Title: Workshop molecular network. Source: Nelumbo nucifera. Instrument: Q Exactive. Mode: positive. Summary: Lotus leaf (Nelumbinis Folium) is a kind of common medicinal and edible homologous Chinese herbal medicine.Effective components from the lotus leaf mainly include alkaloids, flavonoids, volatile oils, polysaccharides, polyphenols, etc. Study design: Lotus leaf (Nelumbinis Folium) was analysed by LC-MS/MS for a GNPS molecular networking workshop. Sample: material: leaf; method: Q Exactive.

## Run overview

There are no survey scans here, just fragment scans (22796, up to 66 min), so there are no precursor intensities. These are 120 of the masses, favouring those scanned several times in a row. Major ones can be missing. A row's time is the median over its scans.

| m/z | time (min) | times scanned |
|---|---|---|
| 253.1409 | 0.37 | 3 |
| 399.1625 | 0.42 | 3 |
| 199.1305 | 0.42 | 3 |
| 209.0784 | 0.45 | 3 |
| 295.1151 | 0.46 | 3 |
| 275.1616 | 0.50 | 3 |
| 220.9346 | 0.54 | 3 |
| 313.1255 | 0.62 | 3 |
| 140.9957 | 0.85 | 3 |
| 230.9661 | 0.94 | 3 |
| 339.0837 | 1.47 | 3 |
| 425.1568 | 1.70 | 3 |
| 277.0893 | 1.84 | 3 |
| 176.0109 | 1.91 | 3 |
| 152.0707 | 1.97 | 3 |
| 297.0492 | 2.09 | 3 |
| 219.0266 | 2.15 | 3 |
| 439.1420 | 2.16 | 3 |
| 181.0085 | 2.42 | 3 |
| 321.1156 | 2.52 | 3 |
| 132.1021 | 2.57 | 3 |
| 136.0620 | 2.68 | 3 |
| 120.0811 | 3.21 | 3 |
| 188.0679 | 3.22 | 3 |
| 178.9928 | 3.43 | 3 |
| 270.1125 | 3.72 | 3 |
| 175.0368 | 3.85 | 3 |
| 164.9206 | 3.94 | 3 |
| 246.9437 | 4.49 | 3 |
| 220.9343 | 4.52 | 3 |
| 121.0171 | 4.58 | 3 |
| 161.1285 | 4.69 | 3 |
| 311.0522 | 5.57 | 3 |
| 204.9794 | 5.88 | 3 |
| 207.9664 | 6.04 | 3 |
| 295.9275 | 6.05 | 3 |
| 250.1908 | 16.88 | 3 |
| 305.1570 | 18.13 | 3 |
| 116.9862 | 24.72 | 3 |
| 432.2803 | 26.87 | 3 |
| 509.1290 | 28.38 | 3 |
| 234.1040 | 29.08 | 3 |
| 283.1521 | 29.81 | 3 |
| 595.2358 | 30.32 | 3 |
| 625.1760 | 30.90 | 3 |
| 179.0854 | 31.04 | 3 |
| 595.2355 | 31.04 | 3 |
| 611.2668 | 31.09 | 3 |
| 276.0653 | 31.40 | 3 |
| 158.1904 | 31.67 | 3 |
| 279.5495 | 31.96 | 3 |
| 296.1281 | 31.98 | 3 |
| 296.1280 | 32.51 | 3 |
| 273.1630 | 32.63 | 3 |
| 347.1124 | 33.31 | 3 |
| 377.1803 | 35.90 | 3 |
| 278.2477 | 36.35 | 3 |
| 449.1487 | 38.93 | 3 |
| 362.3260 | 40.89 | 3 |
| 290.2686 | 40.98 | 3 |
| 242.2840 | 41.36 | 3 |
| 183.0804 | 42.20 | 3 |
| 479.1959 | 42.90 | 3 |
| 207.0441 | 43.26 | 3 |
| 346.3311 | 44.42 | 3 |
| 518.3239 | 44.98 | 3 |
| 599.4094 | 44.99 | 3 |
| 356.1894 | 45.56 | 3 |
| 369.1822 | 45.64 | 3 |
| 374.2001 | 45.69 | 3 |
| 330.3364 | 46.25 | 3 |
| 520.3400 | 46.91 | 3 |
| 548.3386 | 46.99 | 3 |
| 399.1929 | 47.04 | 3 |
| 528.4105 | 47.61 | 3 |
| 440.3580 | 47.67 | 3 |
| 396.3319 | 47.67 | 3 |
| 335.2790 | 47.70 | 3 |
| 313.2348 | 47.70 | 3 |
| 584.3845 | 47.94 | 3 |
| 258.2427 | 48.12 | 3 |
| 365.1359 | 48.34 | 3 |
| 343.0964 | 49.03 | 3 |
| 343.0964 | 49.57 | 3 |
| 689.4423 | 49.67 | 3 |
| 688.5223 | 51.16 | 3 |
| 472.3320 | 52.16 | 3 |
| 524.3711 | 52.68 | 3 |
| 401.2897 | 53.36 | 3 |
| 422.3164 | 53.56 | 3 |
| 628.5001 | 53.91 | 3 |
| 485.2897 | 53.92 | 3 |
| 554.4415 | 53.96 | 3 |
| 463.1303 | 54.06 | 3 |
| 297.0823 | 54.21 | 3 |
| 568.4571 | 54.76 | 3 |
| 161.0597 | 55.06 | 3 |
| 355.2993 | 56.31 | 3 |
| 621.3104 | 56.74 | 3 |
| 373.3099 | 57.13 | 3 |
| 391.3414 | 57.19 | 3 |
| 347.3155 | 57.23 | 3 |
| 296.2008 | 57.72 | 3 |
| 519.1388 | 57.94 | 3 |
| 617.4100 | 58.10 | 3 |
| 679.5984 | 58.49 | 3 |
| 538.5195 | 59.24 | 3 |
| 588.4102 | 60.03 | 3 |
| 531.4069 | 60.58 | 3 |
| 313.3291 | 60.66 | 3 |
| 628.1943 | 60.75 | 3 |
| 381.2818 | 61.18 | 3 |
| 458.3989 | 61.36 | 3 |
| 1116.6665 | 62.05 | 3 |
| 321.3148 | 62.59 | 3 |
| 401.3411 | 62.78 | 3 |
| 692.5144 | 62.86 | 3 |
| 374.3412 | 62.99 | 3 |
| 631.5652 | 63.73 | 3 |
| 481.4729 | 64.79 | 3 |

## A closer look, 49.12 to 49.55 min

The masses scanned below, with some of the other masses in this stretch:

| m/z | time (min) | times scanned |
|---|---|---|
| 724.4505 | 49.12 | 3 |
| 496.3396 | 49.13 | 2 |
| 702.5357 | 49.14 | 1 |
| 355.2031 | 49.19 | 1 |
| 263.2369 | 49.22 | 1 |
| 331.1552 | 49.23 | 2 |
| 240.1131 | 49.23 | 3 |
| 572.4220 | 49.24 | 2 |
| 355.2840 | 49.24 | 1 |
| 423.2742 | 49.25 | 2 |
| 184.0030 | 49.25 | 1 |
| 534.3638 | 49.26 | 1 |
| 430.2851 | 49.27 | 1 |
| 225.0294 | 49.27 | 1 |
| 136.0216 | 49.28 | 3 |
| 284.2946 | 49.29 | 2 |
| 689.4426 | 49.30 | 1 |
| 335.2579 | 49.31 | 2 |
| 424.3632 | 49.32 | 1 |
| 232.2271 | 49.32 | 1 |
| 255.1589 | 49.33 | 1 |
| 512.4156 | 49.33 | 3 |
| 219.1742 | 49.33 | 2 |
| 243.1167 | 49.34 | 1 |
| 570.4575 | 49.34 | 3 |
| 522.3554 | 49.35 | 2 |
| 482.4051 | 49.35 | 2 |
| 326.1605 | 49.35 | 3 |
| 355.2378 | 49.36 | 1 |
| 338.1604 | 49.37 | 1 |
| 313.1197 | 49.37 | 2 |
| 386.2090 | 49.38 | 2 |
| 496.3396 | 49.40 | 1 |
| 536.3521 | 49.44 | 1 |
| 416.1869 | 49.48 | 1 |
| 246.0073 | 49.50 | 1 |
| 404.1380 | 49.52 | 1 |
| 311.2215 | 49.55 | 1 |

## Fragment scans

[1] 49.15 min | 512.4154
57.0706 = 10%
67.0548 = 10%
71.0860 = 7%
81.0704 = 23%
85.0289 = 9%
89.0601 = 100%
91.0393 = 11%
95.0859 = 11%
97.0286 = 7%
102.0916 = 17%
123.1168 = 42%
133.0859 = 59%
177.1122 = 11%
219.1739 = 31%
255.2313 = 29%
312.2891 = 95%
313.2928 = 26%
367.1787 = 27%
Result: Tentatively Dodecylheptaglycol, CCCCCCCCCCCCOCCOCCOCCOCCOCCOCCOCCO or a related isomer (C26H54O8, [M+NH4]+).
Fragment ions: 57.0706 C4H9+ | 67.0548 C5H7+ | 71.0860 C5H11+ | 81.0704 C6H9+ | 85.0289 C4H5O2+ | 89.0601 C4H9O2+ | 91.0393 C3H7O3+ | 95.0859 C7H11+ | 97.0286 C5H5O2+ | 123.1168 C9H15+ | 133.0859 C6H13O3+ | 177.1122 C8H17O4+ | 219.1739 C15H23O+ | 255.2313 C16H31O2+

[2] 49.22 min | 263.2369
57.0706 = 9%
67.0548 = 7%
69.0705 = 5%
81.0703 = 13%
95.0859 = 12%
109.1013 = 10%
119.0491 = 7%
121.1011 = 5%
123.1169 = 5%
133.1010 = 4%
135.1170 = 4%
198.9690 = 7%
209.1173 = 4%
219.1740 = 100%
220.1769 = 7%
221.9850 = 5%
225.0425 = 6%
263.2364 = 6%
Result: Composition C18H31O+; not identified further.
Fragment ions: 57.0706 C4H9+ | 67.0548 C5H7+ (loss of C13H24O) | 69.0705 C5H9+ (loss of C13H22O) | 81.0703 C6H9+ (loss of C12H22O) | 95.0859 C7H11+ (loss of C11H20O) | 109.1013 C8H13+ (loss of C10H18O) | 121.1011 C9H13+ (loss of C9H18O) | 123.1169 C9H15+ (loss of C9H16O) | 133.1010 C10H13+ (loss of C8H18O) | 135.1170 C10H15+ (loss of C8H16O) | 219.1740 C15H23O+ (loss of C3H8) | 263.2364 precursor

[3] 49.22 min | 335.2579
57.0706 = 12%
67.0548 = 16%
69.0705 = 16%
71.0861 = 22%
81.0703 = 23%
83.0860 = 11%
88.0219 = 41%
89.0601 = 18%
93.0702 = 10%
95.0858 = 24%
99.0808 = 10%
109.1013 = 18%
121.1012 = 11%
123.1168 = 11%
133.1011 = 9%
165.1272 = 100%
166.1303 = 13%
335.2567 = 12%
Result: Composition C21H35O3+; not identified further.
Fragment ions: 57.0706 C4H9+ | 67.0548 C5H7+ | 69.0705 C5H9+ | 71.0861 C5H11+ | 81.0703 C6H9+ | 83.0860 C6H11+ | 93.0702 C7H9+ | 95.0858 C7H11+ | 99.0808 C6H11O+ | 109.1013 C8H13+ | 121.1012 C9H13+ | 123.1168 C9H15+ | 133.1011 C10H13+ | 165.1272 C11H17O+ (loss of C10H18O2) | 335.2567 precursor

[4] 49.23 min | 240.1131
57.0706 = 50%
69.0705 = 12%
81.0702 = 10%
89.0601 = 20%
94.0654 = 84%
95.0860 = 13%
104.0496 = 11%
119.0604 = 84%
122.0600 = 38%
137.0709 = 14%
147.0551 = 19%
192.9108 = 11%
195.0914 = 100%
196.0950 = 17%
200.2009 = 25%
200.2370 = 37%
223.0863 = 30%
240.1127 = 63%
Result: Likely formula C14H13N3O ([M+H]+, ion C14H14N3O+).
Fragment ions: 57.0706 C4H9+ (loss of C10H5N3O) | 69.0705 C5H9+ (loss of C9H5N3O) | 81.0702 C6H9+ (loss of C8H5N3O) | 94.0654 C6H8N+ (loss of C8H6N2O) | 104.0496 C7H6N+ (loss of C7H8N2O) | 119.0604 C7H7N2+ (loss of C7H7NO) | 122.0600 C7H8NO+ (loss of C7H6N2) | 137.0709 C7H9N2O+ (loss of C7H5N) | 147.0551 C8H7N2O+ (loss of C6H7N) | 195.0914 C13H11N2+ (loss of CH3NO) | 223.0863 C14H11N2O+ (loss of NH3) | 240.1127 precursor

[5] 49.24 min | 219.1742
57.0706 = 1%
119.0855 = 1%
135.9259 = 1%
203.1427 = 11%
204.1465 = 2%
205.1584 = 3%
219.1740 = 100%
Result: Composition C15H23O+; not identified further.
Fragment ions: 57.0706 C4H9+ (loss of C11H14O) | 119.0855 C9H11+ (loss of C6H12O) | 203.1427 C14H19O+ (loss of CH4) | 205.1584 C14H21O+ (loss of CH2) | 219.1740 precursor
Chance of each structure for C15H24O2 [M+H-H2O]+: 0.29 3,5-Di-tert-butyl-4-hydroxybenzyl alcohol, CC(C)(C)c1cc(CO)cc(C(C)(C)C)c1O | 0.05 2,6-di-tert-butyl-4-methoxyphenol, COc1cc(C(C)(C)C)c(O)c(C(C)(C)C)c1 | 0.66 something else

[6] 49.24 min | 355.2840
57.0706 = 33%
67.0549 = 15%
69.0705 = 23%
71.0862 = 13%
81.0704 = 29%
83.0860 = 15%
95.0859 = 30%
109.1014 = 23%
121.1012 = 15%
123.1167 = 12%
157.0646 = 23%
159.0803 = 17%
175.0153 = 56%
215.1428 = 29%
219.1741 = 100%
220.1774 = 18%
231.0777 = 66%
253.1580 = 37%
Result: Likely formula C21H38O4 ([M+H]+, ion C21H39O4+). Some main peaks are unassigned, so the spectrum may be mixed.

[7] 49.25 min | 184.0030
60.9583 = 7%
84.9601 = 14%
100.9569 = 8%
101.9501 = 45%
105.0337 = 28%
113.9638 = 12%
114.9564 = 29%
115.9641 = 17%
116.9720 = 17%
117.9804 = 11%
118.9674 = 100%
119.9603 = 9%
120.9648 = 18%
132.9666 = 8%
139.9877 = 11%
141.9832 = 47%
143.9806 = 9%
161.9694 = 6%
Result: Likely inorganic or metal-containing ion.

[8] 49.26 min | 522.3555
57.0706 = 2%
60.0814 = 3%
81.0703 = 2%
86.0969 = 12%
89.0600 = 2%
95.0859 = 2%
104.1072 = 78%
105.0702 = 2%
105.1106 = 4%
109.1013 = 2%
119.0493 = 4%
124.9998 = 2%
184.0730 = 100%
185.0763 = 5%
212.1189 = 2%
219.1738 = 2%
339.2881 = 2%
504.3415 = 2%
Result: lysophosphatidylcholine; LPC 18:1; C26H52NO7P; [M+H]+. Double-bond position and branching are not determined.
Fragment ions: 86.0969 C5H12N+ | 104.1072 C5H14NO+ | 119.0493 C8H7O+ | 184.0730 C5H15NO4P+

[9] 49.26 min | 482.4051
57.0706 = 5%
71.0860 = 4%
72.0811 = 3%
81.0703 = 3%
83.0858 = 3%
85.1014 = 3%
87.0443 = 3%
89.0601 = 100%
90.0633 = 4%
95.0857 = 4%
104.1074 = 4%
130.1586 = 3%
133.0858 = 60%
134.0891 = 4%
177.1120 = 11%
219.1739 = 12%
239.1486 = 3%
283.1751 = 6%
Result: Likely formula C25H52O7 ([M+NH4]+, ion C25H56NO7+).
Fragment ions: 57.0706 C4H9+ | 71.0860 C5H11+ | 95.0857 C7H11+ | 219.1739 C15H23O+ | 283.1751 C12H27O7+ (loss of C13H29N)
Chance of each structure for C25H52O7 [M+NH4]+: 0.21 CCCCCCCCCCCCCOCCOCCOCCOCCOCCOCCO | 0.12 CCCCCCCCCCCC(C)OCCOCCOCCOCCOCCOCCO (in silico) | 0.03 CC(C)CCCCCCCCCCOCCOCCOCCOCCOCCOCCO | 0.64 something else

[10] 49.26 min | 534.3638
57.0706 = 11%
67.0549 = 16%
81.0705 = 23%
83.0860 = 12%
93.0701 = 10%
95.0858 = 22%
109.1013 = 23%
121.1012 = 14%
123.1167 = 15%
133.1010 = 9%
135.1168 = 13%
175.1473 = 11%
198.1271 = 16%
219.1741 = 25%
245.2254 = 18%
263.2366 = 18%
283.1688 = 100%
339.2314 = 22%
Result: Ranked ion formulas (unconfirmed): C27H52NO9+ 0.58. Under C27H52NO9+: fragment formulas: 283.1688 C19H23O2+, 263.2366 C18H31O+, 219.1741 C15H23O+, 198.1271 C14H16N+, 135.1168 C10H15+, 133.1010 C10H13+, 123.1167 C9H15+, 121.1012 C9H13+, 109.1013 C8H13+, 95.0858 C7H11+, 93.0701 C7H9+, 83.0860 C6H11+, 81.0705 C6H9+, 67.0549 C5H7+, 57.0706 C4H9+.

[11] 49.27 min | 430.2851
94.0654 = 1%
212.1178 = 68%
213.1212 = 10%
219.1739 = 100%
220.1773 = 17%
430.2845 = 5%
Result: Tentative composition C28H36N3O+.
Fragment ions: 212.1178 C13H14N3+ | 219.1739 C15H23O+ | 430.2845 precursor
Chance of each structure for C28H35N3O [M+H]+: 0.13 CC(C)(C)c1cc(CNC(=Nc2ccccc2)Nc2ccccc2)cc(C(C)(C)C)c1O (in silico) | 0.87 something else

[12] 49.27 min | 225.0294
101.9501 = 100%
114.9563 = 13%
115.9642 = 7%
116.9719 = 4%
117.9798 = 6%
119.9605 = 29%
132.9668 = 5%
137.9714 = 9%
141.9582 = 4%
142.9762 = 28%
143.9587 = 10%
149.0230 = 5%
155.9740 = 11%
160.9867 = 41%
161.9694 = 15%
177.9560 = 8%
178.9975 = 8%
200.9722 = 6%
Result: Likely inorganic or metal-containing ion.

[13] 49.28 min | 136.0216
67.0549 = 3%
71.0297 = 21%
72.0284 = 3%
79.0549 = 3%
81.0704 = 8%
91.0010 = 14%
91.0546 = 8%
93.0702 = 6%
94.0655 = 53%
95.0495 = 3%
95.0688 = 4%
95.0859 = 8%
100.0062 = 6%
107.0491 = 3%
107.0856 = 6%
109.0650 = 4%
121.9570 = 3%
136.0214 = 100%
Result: Tentative composition C7H6NS+. The call may need more than this one scan.

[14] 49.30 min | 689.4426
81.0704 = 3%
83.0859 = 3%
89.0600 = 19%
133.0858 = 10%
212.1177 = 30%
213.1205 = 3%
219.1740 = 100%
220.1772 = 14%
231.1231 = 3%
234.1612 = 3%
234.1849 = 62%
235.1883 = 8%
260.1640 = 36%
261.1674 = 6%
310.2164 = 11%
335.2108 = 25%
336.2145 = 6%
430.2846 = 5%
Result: By mass alone: 133.0858 C6H13O3+, 89.0600 C4H9O2+. Possible markers: 89.0600 (polyethylene glycol unit).

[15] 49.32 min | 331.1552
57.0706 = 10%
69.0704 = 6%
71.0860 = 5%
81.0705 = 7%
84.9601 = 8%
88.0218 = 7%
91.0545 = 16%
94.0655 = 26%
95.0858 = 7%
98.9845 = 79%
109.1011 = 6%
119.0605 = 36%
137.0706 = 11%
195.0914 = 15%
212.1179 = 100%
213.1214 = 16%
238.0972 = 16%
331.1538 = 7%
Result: Tentative composition C20H19N4O+. Class: Benzene and substituted derivatives.
Fragment ions: 57.0706 C4H9+ | 69.0704 C5H9+ | 71.0860 C5H11+ | 81.0705 C6H9+ | 91.0545 C7H7+ | 94.0655 C6H8N+ | 95.0858 C7H11+ | 109.1011 C8H13+ | 119.0605 C7H7N2+ | 137.0706 C7H9N2O+ (loss of C13H10N2) | 195.0914 C13H11N2+ (loss of C7H8N2O) | 212.1179 C13H14N3+ (loss of C7H5NO) | 238.0972 C14H12N3O+ (loss of C6H7N) | 331.1538 precursor
Chance of each structure for C20H18N4O [M+H]+: 0.34 1-(N,N'-diphenylcarbamimidoyl)-3-phenylurea, O=C(NC(=Nc1ccccc1)Nc1ccccc1)Nc1ccccc1 | 0.66 something else

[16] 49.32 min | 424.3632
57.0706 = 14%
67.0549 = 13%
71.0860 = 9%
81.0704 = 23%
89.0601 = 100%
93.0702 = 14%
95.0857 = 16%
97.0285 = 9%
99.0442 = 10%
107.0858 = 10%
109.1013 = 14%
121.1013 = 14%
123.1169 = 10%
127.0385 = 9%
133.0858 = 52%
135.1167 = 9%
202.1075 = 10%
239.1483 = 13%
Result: [M+NH4]+ of C22H46O6; probably Laureth-5, CCCCCCCCCCCCOCCOCCOCCOCCOCCO or a near isomer. Class: Organooxygen compounds.
Fragment ions: 57.0706 C4H9+ | 67.0549 C5H7+ | 71.0860 C5H11+ | 81.0704 C6H9+ | 93.0702 C7H9+ | 95.0857 C7H11+ | 97.0285 C5H5O2+ | 99.0442 C5H7O2+ | 107.0858 C8H11+ | 109.1013 C8H13+ | 121.1013 C9H13+ | 123.1169 C9H15+ | 127.0385 C6H7O3+ | 135.1167 C10H15+ | 239.1483 C10H23O6+ (loss of C12H27N)
Chance of each structure for C22H46O6 [M+NH4]+: 0.09 Laureth-5, CCCCCCCCCCCCOCCOCCOCCOCCOCCO | 0.08 CCCCCCCCCCC(C)OCCOCCOCCOCCOCCO | 0.05 CCCCCCCCCC(CC)OCCOCCOCCOCCOCCO | 0.78 something else

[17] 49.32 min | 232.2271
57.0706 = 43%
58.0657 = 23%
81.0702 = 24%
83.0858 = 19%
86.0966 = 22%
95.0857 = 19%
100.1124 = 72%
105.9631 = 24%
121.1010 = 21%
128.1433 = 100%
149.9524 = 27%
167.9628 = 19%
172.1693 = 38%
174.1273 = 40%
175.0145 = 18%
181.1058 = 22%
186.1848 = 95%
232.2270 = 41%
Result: Tentative composition C13H30NO2+.
Fragment ions: 57.0706 C4H9+ (loss of C9H21NO2) | 58.0657 C3H8N+ (loss of C10H22O2) | 81.0702 C6H9+ | 83.0858 C6H11+ | 86.0966 C5H12N+ (loss of C8H18O2) | 95.0857 C7H11+ | 100.1124 C6H14N+ (loss of C7H16O2) | 121.1010 C9H13+ | 128.1433 C8H18N+ (loss of C5H12O2) | 172.1693 C10H22NO+ (loss of C3H8O) | 186.1848 C11H24NO+ (loss of C2H6O) | 232.2270 precursor

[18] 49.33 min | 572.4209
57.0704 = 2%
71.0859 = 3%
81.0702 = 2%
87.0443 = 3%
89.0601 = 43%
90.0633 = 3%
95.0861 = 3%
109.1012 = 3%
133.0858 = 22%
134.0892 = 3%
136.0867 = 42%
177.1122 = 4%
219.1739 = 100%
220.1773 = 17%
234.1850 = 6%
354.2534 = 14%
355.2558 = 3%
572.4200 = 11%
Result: By mass alone: 136.0867 C7H10N3+, 133.0858 C6H13O3+, 89.0601 C4H9O2+. Possible markers: 133.0858 (polyethylene glycol unit), 89.0601 (polyethylene glycol unit).

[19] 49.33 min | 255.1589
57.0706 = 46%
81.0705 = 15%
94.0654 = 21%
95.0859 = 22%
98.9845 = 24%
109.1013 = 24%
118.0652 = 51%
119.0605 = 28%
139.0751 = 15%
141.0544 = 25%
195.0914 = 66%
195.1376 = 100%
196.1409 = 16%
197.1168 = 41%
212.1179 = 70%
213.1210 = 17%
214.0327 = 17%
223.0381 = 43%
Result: Tentative composition C14H23O4+. Some main peaks are unassigned, so the spectrum may be mixed.

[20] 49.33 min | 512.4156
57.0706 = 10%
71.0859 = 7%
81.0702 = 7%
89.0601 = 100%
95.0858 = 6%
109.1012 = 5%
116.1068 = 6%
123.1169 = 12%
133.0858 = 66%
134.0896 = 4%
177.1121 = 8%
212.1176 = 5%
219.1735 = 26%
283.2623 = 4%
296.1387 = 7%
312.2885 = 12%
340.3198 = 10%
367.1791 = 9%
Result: Tentative composition C26H58NO8+.
Fragment ions: 57.0706 C4H9+ | 71.0859 C5H11+ | 81.0702 C6H9+ | 89.0601 C4H9O2+ | 95.0858 C7H11+ | 109.1012 C8H13+ | 123.1169 C9H15+ | 133.0858 C6H13O3+ | 177.1121 C8H17O4+
Chance of each structure for C26H54O8 [M+NH4]+: 0.35 Dodecylheptaglycol, CCCCCCCCCCCCOCCOCCOCCOCCOCCOCCOCCO | 0.65 something else

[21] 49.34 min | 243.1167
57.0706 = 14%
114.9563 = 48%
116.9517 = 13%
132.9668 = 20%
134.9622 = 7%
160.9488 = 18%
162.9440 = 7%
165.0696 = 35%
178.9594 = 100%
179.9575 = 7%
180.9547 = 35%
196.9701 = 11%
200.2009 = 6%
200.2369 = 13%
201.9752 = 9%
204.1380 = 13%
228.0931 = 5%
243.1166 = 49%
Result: Tentative composition C19H15+. The call may need more than this one scan. Some main peaks are unassigned, so the spectrum may be mixed.

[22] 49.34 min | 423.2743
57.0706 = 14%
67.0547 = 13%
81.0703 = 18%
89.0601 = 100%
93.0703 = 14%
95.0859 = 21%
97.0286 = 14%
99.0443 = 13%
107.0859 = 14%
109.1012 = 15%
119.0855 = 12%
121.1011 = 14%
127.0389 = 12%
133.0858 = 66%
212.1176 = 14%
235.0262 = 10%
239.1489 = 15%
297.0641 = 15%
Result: Tentative composition C24H39O6+.
Fragment ions: 57.0706 C4H9+ | 67.0547 C5H7+ | 81.0703 C6H9+ | 93.0703 C7H9+ | 95.0859 C7H11+ | 97.0286 C5H5O2+ | 99.0443 C5H7O2+ | 107.0859 C8H11+ | 109.1012 C8H13+ | 119.0855 C9H11+ | 121.1011 C9H13+ | 127.0389 C6H7O3+ | 239.1489 C10H23O6+ (loss of C14H16)

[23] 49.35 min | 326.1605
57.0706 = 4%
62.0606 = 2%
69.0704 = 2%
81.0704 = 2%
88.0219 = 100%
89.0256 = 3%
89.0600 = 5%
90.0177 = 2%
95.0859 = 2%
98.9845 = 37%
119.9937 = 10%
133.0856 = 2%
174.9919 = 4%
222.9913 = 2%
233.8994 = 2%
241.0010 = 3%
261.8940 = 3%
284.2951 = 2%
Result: Tentatively CN(C)C(=S)Sc1cc(C(C)(C)C)c(O)c(C(C)(C)C)c1 or a related isomer (C17H27NOS2, [M+H]+).
Fragment ions: 57.0706 C4H9+ | 88.0219 C3H6NS+ | 119.9937 C3H6NS2+
Chance of each structure for C17H27NOS2 [M+H]+: 0.35 CN(C)C(=S)Sc1cc(C(C)(C)C)c(O)c(C(C)(C)C)c1 | 0.65 something else

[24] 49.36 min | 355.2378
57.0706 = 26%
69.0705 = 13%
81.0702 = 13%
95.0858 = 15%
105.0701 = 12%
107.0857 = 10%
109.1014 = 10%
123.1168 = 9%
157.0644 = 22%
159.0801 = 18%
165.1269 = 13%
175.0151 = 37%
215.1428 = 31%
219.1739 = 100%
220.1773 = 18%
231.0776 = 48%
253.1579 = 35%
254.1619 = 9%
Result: Tentative composition C22H31N2O2+. The call may need more than this one scan.
Fragment ions: 57.0706 C4H9+ | 69.0705 C5H9+ | 81.0702 C6H9+ | 95.0858 C7H11+ | 105.0701 C8H9+ | 107.0857 C8H11+ | 109.1014 C8H13+ | 123.1168 C9H15+ | 157.0644 C11H9O+ (loss of C11H22N2O) | 159.0801 C11H11O+ (loss of C11H20N2O) | 165.1269 C11H17O+ (loss of C11H14N2O) | 215.1428 C15H19O+ (loss of C7H12N2O) | 219.1739 C15H23O+ (loss of C7H8N2O)
Chance of each structure for C22H30N2O2 [M+H]+: 0.20 1-[(3,5-ditert-butyl-4-hydroxyphenyl)methyl]-3-phenylurea, CC(C)(C)c1cc(CNC(=O)Nc2ccccc2)cc(C(C)(C)C)c1O | 0.80 something else

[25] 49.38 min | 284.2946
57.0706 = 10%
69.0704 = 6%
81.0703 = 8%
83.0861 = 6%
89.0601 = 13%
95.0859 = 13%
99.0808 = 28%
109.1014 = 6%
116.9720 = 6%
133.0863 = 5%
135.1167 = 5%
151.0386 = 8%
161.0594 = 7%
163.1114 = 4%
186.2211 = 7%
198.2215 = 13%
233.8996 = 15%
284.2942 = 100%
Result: Likely formula C18H37NO ([M+H]+, ion C18H38NO+).
Fragment ions: 57.0706 C4H9+ | 69.0704 C5H9+ | 81.0703 C6H9+ | 83.0861 C6H11+ | 95.0859 C7H11+ | 99.0808 C6H11O+ (loss of C12H27N) | 109.1014 C8H13+ | 135.1167 C10H15+ | 186.2211 C12H28N+ (loss of C6H10O) | 198.2215 C13H28N+ (loss of C5H10O) | 284.2942 precursor

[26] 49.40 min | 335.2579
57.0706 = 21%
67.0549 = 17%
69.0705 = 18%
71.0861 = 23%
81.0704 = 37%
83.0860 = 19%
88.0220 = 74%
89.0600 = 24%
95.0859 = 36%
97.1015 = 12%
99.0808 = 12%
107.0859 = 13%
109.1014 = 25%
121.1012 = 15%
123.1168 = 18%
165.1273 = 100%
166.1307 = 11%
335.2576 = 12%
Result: Composition C21H35O3+; not identified further.
Fragment ions: 57.0706 C4H9+ | 67.0549 C5H7+ | 69.0705 C5H9+ | 71.0861 C5H11+ | 81.0704 C6H9+ | 83.0860 C6H11+ | 95.0859 C7H11+ | 97.1015 C7H13+ | 99.0808 C6H11O+ | 107.0859 C8H11+ | 109.1014 C8H13+ | 121.1012 C9H13+ | 123.1168 C9H15+ | 165.1273 C11H17O+ (loss of C10H18O2) | 335.2576 precursor

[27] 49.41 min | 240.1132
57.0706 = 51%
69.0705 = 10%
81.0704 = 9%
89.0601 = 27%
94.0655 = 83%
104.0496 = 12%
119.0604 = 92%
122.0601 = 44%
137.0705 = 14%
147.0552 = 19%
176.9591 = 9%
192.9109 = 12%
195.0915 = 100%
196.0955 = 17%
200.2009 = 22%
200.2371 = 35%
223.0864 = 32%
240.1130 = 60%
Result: Likely formula C14H13N3O ([M+H]+, ion C14H14N3O+).
Fragment ions: 57.0706 C4H9+ (loss of C10H5N3O) | 69.0705 C5H9+ (loss of C9H5N3O) | 81.0704 C6H9+ (loss of C8H5N3O) | 94.0655 C6H8N+ (loss of C8H6N2O) | 104.0496 C7H6N+ (loss of C7H8N2O) | 119.0604 C7H7N2+ (loss of C7H7NO) | 122.0601 C7H8NO+ (loss of C7H6N2) | 137.0705 C7H9N2O+ (loss of C7H5N) | 147.0552 C8H7N2O+ (loss of C6H7N) | 195.0915 C13H11N2+ (loss of CH3NO) | 223.0864 C14H11N2O+ (loss of NH3) | 240.1130 precursor

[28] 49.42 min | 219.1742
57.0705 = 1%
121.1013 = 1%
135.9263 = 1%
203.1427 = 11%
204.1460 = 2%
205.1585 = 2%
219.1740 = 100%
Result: Composition C15H23O+; not identified further.
Fragment ions: 57.0705 C4H9+ (loss of C11H14O) | 121.1013 C9H13+ (loss of C6H10O) | 203.1427 C14H19O+ (loss of CH4) | 205.1585 C14H21O+ (loss of CH2) | 219.1740 precursor
Chance of each structure for C15H24O2 [M+H-H2O]+: 0.29 3,5-Di-tert-butyl-4-hydroxybenzyl alcohol, CC(C)(C)c1cc(CO)cc(C(C)(C)C)c1O | 0.05 2,6-di-tert-butyl-4-methoxyphenol, COc1cc(C(C)(C)C)c(O)c(C(C)(C)C)c1 | 0.66 something else

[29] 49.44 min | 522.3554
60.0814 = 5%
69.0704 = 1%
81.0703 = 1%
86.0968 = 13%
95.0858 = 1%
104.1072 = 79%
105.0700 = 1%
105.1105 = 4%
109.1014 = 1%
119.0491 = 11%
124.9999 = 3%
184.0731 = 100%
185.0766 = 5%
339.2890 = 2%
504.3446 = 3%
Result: lysophosphatidylcholine; LPC 18:1; C26H52NO7P; [M+H]+. The chain is known only by its carbons and double bonds.
Fragment ions: 60.0814 C3H10N+ | 86.0968 C5H12N+ | 104.1072 C5H14NO+ | 119.0491 C8H7O+ | 184.0731 C5H15NO4P+

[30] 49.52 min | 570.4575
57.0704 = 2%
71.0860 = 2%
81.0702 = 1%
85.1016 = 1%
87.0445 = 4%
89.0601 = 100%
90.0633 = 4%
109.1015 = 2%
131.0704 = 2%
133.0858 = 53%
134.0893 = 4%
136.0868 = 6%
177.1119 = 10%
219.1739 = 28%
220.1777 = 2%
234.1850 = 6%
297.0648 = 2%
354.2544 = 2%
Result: Likely formula C29H60O9 ([M+NH4]+, ion C29H64NO9+). Class: Organooxygen compounds.
Fragment ions: 87.0445 C4H7O2+ | 89.0601 C4H9O2+ | 133.0858 C6H13O3+ | 177.1119 C8H17O4+ | 219.1739 C15H23O+ | 234.1850 C15H24NO+
Chance of each structure for C29H60O9 [M+NH4]+: 0.26 CCCCCCCCCCCC(C)OCCOCCOCCOCCOCCOCCOCCOCCO | 0.14 CCCCCCCCCCCCCOCCOCCOCCOCCOCCOCCOCCOCCO | 0.04 CCCCCCCCCCC(CC)OCCOCCOCCOCCOCCOCCOCCOCCO (in silico) | 0.03 CCCCCCC(CCCCCC)OCCOCCOCCOCCOCCOCCOCCOCCO (in silico) | 0.53 something else

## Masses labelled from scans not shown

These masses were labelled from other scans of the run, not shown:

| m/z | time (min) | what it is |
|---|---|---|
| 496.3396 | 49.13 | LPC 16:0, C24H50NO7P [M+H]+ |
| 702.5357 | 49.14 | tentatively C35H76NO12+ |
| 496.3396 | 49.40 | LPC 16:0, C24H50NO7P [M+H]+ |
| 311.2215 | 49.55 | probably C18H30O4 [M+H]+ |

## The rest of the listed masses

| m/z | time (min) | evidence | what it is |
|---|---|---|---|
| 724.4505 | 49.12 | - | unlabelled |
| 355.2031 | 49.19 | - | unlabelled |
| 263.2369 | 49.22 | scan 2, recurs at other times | C18H31O+ (perhaps background, or a peak's tail) |
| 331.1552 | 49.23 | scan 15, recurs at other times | tentatively C20H19N4O+ (perhaps background, or a peak's tail) |
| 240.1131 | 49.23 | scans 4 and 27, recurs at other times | probably C14H13N3O [M+H]+ (perhaps background, or a peak's tail) |
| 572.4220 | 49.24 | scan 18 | unlabelled |
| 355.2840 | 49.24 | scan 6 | probably C21H38O4 [M+H]+ (the spectrum may be mixed) |
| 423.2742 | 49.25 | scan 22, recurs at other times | tentatively C24H39O6+ (perhaps background, or a peak's tail) |
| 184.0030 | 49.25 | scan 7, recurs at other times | probably an inorganic or metal-containing ion (perhaps background, or a peak's tail) |
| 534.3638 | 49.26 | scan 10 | unlabelled |
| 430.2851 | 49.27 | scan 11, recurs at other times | tentatively C28H36N3O+ (perhaps background, or a peak's tail) |
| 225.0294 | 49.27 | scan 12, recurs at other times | probably an inorganic or metal-containing ion (perhaps background, or a peak's tail) |
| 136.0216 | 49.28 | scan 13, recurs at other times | tentatively C7H6NS+ (perhaps background, or a peak's tail) |
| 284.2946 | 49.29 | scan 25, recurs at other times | probably C18H37NO [M+H]+ (perhaps background, or a peak's tail) |
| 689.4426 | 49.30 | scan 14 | unlabelled |
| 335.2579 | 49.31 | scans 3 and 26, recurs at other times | C21H35O3+ (perhaps background, or a peak's tail) |
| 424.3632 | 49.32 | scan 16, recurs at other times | likely Laureth-5 or an isomer, C22H46O6 [M+NH4]+, usually a lab contaminant (perhaps background, or a peak's tail) |
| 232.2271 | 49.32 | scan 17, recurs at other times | tentatively C13H30NO2+ (perhaps background, or a peak's tail) |
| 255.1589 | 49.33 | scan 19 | tentatively C14H23O4+ (the spectrum may be mixed) |
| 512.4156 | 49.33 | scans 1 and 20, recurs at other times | tentatively Dodecylheptaglycol or an isomer, C26H54O8 [M+NH4]+, usually a lab contaminant (perhaps background, or a peak's tail) |
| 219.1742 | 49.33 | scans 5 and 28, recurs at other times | C15H23O+ (perhaps background, or a peak's tail) |
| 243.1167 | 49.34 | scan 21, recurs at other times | tentatively C19H15+ (the spectrum may be mixed) (perhaps background, or a peak's tail) |
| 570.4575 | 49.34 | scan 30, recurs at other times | probably C29H60O9 [M+NH4]+ (perhaps background, or a peak's tail) |
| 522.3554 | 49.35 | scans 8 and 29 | LPC 18:1, C26H52NO7P [M+H]+ |
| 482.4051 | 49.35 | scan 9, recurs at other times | probably C25H52O7 [M+NH4]+ (perhaps background, or a peak's tail) |
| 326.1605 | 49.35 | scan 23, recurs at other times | tentatively CN(C)C(=S)Sc1cc(C(C)(C)C)c(O)c(C(C)(C)C)c1 or an isomer, C17H27NOS2 [M+H]+ (perhaps background, or a peak's tail) |
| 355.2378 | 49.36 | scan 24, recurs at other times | tentatively C22H31N2O2+ (perhaps background, or a peak's tail) |
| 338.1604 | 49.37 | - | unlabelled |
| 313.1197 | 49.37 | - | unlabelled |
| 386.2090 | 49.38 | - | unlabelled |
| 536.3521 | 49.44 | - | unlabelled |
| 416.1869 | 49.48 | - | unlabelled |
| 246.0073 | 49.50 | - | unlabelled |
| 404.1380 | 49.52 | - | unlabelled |